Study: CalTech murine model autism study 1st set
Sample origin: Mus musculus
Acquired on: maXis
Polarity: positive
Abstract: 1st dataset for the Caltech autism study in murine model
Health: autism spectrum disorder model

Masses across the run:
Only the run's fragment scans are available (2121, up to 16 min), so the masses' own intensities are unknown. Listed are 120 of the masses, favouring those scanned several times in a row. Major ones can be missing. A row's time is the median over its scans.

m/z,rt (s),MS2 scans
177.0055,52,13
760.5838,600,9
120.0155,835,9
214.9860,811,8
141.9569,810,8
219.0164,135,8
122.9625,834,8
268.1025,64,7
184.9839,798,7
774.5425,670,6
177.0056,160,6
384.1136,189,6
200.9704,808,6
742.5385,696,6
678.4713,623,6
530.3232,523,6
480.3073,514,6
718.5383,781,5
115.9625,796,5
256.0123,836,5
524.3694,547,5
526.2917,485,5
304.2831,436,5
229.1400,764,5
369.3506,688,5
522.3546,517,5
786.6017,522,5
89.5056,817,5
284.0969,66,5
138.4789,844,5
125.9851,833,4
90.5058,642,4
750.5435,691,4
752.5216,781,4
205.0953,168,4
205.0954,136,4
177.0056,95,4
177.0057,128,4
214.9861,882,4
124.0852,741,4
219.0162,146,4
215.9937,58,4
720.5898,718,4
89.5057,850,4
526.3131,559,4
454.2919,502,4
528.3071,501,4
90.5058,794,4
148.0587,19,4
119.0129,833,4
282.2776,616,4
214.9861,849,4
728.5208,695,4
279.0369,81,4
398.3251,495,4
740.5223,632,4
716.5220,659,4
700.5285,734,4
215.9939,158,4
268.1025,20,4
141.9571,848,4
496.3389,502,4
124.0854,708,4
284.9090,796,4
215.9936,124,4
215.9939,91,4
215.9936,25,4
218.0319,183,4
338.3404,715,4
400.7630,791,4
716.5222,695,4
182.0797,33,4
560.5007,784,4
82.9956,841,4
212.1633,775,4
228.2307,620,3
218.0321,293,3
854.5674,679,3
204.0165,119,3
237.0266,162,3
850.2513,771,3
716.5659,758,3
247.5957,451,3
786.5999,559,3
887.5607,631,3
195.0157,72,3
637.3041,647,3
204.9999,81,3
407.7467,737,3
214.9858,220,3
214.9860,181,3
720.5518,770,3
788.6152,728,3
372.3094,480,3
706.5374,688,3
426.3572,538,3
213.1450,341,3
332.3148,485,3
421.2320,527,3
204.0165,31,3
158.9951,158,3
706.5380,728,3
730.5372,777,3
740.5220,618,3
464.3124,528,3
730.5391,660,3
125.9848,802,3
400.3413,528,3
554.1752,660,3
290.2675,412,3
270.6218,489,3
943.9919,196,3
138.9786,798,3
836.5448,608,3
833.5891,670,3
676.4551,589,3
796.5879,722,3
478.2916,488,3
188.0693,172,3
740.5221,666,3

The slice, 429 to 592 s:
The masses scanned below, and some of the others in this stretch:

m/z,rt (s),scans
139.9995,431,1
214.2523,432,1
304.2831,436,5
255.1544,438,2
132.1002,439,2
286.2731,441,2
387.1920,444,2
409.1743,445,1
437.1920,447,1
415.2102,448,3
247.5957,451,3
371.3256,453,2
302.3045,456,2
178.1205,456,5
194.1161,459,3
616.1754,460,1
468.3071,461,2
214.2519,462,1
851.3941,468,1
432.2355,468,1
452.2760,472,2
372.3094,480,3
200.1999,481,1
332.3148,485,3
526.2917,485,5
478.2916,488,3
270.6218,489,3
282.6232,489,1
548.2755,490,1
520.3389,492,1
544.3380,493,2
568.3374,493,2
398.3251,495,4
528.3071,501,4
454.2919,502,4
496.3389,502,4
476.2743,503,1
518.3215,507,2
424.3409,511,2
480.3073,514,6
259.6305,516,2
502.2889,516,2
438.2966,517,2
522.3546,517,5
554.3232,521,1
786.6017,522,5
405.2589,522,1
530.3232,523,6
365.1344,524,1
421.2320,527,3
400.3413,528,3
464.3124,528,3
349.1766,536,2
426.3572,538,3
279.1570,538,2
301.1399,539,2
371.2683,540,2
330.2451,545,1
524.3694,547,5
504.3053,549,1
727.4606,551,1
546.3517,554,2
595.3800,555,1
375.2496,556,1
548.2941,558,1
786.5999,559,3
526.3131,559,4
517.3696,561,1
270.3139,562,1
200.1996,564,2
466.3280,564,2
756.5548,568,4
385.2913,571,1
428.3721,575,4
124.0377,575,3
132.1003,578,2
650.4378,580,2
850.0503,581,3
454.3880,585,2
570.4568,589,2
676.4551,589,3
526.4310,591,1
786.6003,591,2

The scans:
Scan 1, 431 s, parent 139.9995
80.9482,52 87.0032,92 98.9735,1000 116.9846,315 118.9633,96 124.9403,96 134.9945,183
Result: Reads as inorganic or metal-containing ion.

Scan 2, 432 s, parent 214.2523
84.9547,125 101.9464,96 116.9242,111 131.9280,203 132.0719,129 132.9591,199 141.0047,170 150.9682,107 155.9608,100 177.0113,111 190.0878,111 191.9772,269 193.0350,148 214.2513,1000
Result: Tentative composition C14H32N+. Some main peaks are unassigned, so the spectrum may be mixed.

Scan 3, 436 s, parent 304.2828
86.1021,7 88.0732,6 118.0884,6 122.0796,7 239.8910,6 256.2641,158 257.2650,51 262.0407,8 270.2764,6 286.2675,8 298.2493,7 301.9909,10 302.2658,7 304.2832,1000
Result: The ion is C17H38NO3+. This scan alone may not settle the call.
Peak assignments: m/z 304.2832 precursor | m/z 256.2641 C16H34NO+ | m/z 122.0796 C4H12NO3+

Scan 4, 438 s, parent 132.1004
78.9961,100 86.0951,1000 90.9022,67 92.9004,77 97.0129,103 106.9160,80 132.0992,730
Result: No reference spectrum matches. Formula: undetermined. Losses from the precursor: CH2O2 to 86.0951.

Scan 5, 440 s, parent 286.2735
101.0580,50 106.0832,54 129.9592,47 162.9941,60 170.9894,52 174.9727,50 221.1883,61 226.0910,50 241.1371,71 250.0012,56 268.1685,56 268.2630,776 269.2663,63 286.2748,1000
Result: A weak lead: SPB 17:1;O2, C17H35NO2, [M+H]+.
Peak assignments: m/z 286.2748 precursor | m/z 268.2630 C17H34NO+

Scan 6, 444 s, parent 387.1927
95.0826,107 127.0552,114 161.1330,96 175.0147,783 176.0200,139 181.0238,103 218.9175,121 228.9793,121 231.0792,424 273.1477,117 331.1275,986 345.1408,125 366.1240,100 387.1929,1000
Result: [M+H]+ of C21H26N2O5; best candidate, uncertain: COc1cc(C(=O)N(CCCC(=O)O)C(=O)C(C)C(C)C)c2ccccc2n1.

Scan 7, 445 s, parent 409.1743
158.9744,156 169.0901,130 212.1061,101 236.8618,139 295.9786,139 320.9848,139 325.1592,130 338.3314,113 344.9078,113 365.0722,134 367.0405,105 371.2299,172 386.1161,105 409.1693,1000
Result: Comes out with scan 6, and the two masses fit one molecule, C21H26N2O5, as [M+H]+ there and [M+Na]+ here. So this ion is probably C21H26N2NaO5+.

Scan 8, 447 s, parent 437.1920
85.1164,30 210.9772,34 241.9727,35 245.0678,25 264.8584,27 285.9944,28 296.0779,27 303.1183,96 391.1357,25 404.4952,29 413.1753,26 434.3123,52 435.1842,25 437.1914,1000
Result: Tentative composition C24H30NaO6+. Another ion of the same compound would help confirm this.

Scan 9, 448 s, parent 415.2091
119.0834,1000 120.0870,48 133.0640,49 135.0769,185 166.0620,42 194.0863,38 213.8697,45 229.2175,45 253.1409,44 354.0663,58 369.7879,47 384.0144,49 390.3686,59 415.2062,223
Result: Tentative composition C22H32NaO6+.
Peak assignments: m/z 415.2062 precursor | m/z 135.0769 C7H12NaO+ | m/z 133.0640 C9H9O+

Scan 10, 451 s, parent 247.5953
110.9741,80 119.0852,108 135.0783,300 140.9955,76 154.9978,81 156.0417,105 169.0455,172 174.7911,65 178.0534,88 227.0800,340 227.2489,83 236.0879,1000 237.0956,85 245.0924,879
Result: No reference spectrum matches. Formula: undetermined.

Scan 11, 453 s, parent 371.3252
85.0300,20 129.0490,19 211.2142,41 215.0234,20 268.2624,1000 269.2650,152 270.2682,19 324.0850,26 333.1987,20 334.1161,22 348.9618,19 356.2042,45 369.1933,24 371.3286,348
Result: Tentative composition C21H43N2O3+. This scan alone may not settle the call.
Peak assignments: m/z 371.3286 precursor | m/z 268.2624 C17H34NO+

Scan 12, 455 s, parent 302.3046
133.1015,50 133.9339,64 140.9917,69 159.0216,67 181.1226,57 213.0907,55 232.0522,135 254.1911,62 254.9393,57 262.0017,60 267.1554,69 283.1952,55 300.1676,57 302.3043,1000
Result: Tentative composition C18H40NO2+.

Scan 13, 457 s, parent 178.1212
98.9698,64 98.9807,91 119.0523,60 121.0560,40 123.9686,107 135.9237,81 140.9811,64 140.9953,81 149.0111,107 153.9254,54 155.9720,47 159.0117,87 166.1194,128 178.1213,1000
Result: Tentative composition C11H16NO+. This scan alone may not settle the call.

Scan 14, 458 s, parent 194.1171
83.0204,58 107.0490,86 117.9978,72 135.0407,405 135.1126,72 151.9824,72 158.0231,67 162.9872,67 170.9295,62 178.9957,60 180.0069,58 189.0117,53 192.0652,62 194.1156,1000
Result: Tentative composition C11H16NO2+.

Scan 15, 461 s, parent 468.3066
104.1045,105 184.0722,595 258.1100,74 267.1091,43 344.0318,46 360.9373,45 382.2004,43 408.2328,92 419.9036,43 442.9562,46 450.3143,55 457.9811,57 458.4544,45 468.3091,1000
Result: The ion is C22H47NO7P+. Likely class: Glycerophospholipids.
Peak assignments: m/z 468.3091 precursor | m/z 382.2004 C16H33NO7P+ | m/z 258.1100 C8H21NO6P+ | m/z 184.0722 C5H15NO4P+

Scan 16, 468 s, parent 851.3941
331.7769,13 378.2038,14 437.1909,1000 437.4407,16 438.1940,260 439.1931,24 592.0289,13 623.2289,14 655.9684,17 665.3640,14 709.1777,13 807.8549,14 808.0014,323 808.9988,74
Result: Tentative composition C48H60NaO12+.

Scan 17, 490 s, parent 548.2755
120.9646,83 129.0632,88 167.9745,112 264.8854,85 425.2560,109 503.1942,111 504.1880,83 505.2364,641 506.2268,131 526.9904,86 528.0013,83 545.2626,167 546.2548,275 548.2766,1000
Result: Tentative composition C27H44NNaO7P+. Another ion of the same compound would help confirm this.

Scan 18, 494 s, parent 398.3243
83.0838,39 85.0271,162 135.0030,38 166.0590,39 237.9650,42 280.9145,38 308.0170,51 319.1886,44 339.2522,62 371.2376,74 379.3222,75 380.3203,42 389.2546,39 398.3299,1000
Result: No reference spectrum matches. Formula: undetermined. Losses from the precursor: C3H9N to 339.2522.

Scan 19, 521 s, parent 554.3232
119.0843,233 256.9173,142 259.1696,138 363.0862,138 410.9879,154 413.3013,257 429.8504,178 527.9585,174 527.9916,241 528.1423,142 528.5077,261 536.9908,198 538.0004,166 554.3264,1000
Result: lysophosphatidylethanolamine; LPE 24:6; C29H48NO7P; [M+H]+.
Peak assignments: m/z 554.3264 precursor | m/z 259.1696 C17H23O2+ | m/z 119.0843 C9H11+

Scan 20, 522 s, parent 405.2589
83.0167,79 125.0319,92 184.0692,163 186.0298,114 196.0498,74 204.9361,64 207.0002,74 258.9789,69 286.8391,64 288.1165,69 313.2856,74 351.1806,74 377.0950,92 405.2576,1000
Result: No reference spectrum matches. Formula: undetermined.

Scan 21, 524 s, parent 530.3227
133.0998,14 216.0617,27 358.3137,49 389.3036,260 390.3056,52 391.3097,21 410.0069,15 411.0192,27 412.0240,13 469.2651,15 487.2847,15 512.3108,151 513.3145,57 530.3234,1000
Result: Lipid LPE 22:4 (C27H48NO7P, [M+H]+); chains and positions are not fixed.
Peak assignments: m/z 530.3234 precursor | m/z 512.3108 C27H47NO6P+ | m/z 389.3036 C25H41O3+ | m/z 216.0617 C5H15NO6P+ | m/z 133.0998 C10H13+

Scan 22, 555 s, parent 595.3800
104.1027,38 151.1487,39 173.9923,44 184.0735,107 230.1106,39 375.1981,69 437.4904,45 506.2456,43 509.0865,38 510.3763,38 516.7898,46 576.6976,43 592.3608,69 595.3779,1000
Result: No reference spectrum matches. Formula: undetermined.

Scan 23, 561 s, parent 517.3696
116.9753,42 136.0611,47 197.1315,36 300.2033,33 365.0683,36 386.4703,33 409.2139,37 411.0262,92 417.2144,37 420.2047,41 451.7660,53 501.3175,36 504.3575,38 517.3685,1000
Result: Tentative composition C26H54NaO8+. Another ion of the same compound would help confirm this.

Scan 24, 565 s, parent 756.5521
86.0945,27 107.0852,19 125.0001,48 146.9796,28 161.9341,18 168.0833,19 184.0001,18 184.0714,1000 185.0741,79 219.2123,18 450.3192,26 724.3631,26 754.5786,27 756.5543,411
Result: Ion C42H79NO8P+, likely [M+H]+ of C42H78NO8P; structure open. Likely class: Glycerophospholipids.
Peak assignments: m/z 756.5543 precursor | m/z 184.0714 C5H15NO4P+ | m/z 125.0001 C2H6O4P+

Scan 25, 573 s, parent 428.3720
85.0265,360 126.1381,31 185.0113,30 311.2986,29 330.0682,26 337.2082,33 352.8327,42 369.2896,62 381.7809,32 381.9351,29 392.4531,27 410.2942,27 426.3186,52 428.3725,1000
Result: Tentative composition C25H50NO4+.

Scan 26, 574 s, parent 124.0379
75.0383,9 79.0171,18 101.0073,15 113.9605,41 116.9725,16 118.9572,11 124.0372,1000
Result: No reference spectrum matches. Formula: undetermined. Losses from the precursor: CH3NO to 79.0171.

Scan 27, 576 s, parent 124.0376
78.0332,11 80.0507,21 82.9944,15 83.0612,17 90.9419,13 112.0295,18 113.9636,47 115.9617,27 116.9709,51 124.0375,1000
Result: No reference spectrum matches. Formula: undetermined. Losses from the precursor: CH2O2 to 78.0332.

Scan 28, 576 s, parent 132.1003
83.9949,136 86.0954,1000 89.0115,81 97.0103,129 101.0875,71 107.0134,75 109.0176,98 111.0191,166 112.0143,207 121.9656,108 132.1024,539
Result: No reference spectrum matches. Formula: undetermined. Losses from the precursor: CH2O2 to 86.0954.

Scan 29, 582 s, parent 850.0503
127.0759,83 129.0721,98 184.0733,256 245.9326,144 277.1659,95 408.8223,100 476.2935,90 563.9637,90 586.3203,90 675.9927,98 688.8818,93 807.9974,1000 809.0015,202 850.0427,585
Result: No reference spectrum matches. Formula: undetermined. Losses from the precursor: C3H6 to 807.9974.

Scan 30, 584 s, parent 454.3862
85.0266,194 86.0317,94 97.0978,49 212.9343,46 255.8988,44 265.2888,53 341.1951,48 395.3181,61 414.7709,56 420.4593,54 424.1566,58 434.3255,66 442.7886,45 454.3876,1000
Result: The ion is C27H52NO4+. This scan alone may not settle the call.

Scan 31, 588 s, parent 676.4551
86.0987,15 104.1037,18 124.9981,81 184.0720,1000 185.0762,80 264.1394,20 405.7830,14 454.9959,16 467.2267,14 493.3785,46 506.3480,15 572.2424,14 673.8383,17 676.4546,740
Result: Ion C35H67NO9P+, likely [M+H]+ of C35H66NO9P; structure open. Likely class: Glycerophospholipids. This scan alone may not settle the call.
Peak assignments: m/z 676.4546 precursor | m/z 493.3785 C30H54O3P+ | m/z 184.0720 C5H15NO4P+

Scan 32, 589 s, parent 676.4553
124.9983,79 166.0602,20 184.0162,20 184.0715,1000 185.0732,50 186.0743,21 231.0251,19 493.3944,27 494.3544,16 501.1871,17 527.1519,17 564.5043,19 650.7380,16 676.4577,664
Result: Ion C35H67NO9P+, likely [M+H]+ of C35H66NO9P; structure open. Likely class: Glycerophospholipids.
Peak assignments: m/z 676.4577 precursor | m/z 184.0715 C5H15NO4P+ | m/z 124.9983 C2H6O4P+

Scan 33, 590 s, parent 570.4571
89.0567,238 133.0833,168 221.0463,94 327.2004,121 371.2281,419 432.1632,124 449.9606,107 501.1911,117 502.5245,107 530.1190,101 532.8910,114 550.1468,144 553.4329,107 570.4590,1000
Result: Tentative composition C29H64NO9+.

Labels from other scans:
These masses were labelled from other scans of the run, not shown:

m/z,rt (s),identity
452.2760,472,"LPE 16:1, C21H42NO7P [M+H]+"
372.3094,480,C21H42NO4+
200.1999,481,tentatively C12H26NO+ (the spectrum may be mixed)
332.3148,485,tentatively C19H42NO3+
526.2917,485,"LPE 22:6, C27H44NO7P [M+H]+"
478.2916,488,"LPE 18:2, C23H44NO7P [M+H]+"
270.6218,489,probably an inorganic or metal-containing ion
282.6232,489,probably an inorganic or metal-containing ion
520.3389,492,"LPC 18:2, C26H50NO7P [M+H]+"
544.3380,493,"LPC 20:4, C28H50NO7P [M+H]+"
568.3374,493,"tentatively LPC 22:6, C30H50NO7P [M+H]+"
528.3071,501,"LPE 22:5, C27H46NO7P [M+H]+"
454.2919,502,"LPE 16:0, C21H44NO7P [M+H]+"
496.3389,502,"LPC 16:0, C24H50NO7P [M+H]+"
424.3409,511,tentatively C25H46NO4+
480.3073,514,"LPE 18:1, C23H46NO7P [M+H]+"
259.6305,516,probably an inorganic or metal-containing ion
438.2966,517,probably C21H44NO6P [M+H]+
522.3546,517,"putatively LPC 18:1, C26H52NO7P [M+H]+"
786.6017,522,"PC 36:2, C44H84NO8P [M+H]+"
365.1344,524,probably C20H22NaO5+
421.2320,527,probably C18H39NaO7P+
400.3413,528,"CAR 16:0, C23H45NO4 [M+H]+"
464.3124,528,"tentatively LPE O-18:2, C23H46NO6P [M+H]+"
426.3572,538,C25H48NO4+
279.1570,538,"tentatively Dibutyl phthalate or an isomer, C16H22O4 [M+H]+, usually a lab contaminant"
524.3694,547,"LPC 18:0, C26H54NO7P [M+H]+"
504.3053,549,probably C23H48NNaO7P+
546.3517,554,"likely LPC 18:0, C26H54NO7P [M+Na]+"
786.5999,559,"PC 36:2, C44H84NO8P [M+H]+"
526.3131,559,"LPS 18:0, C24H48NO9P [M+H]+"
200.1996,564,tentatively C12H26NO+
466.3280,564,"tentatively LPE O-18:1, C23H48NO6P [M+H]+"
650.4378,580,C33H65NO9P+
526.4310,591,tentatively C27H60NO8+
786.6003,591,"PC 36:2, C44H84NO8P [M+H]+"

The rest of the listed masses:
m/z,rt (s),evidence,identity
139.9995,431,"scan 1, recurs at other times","probably an inorganic or metal-containing ion (perhaps background, or a peak's tail)"
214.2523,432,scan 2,tentatively C14H32N+ (the spectrum may be mixed)
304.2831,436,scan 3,probably C17H38NO3+
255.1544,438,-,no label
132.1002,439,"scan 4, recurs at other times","no label (perhaps background, or a peak's tail)"
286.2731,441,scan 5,"tentatively SPB 17:1;O2, C17H35NO2 [M+H]+"
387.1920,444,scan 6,"tentatively COc1cc(C(=O)N(CCCC(=O)O)C(=O)C(C)C(C)C)c2ccccc2n1, C21H26N2O5 [M+H]+"
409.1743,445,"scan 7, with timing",probably [M+Na]+ of the molecule that gives 387.1920 (C21H26N2O5)
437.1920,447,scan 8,tentatively C24H30NaO6+
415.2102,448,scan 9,tentatively C22H32NaO6+
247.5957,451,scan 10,no label
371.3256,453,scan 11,tentatively C21H43N2O3+
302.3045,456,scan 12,tentatively C18H40NO2+
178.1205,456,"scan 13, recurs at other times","tentatively C11H16NO+ (perhaps background, or a peak's tail)"
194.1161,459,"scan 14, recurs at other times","tentatively C11H16NO2+ (perhaps background, or a peak's tail)"
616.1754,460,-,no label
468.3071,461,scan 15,C22H47NO7P+
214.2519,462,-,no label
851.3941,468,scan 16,tentatively C48H60NaO12+
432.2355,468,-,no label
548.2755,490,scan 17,tentatively C27H44NNaO7P+
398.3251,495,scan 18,no label
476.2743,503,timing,probably [M+Na]+ of the molecule that gives 454.2919 (LPE 16:0)
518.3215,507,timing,probably [M+Na]+ of the molecule that gives 496.3389 (LPC 16:0)
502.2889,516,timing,probably [M+Na]+ of the molecule that gives 480.3073 (LPE 18:1)
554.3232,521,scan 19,"LPE 24:6, C29H48NO7P [M+H]+"
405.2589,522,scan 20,no label
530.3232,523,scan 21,"LPE 22:4, C27H48NO7P [M+H]+"
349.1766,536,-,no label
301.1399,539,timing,"probably [M+Na]+ of the molecule that gives 279.1570 (tentatively Dibutyl phthalate or an isomer), usually a lab contaminant"
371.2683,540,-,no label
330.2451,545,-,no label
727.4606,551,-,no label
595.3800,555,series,"probably a PEG-type polymer or detergent, in a series 44.026 Da apart in neutral mass"
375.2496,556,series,"probably a PEG-type polymer or detergent, in a series 44.026 Da apart in neutral mass"
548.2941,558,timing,probably [M+Na]+ of the molecule that gives 526.3131 (LPS 18:0)
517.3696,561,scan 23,tentatively C26H54NaO8+
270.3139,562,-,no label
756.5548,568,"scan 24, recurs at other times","probably C42H78NO8P [M+H]+ (perhaps background, or a peak's tail)"
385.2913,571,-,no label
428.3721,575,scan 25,tentatively C25H50NO4+
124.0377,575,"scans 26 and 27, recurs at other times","no label (perhaps background, or a peak's tail)"
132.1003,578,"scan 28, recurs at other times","no label (perhaps background, or a peak's tail)"
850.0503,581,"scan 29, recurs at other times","no label (perhaps background, or a peak's tail)"
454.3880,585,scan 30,probably C27H52NO4+
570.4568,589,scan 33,tentatively C29H64NO9+
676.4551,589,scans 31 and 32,probably C35H66NO9P [M+H]+

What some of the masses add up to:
- At 444 s, 2 masses probably come from one molecule, tentatively COc1cc(C(=O)N(CCCC(=O)O)C(=O)C(C)C(C)C)c2ccccc2n1 (C21H26N2O5): 387.1920 [M+H]+ and 409.1743 [M+Na]+.
- At 502 s, 2 masses probably come from one molecule, LPE 16:0 (C21H44NO7P): 454.2919 [M+H]+ and 476.2743 [M+Na]+.
- At 502 s, 2 masses probably come from one molecule, LPC 16:0 (C24H50NO7P): 496.3389 [M+H]+ and 518.3215 [M+Na]+.
- At 514 s, 2 masses probably come from one molecule, LPE 18:1 (C23H46NO7P): 480.3073 [M+H]+ and 502.2889 [M+Na]+.
- At 538 s, 2 masses probably come from one molecule, tentatively Dibutyl phthalate or an isomer (C16H22O4), usually a lab contaminant: 279.1570 [M+H]+ and 301.1399 [M+Na]+.
- At 559 s, 2 masses probably come from one molecule, LPS 18:0 (C24H48NO9P): 526.3131 [M+H]+ and 548.2941 [M+Na]+.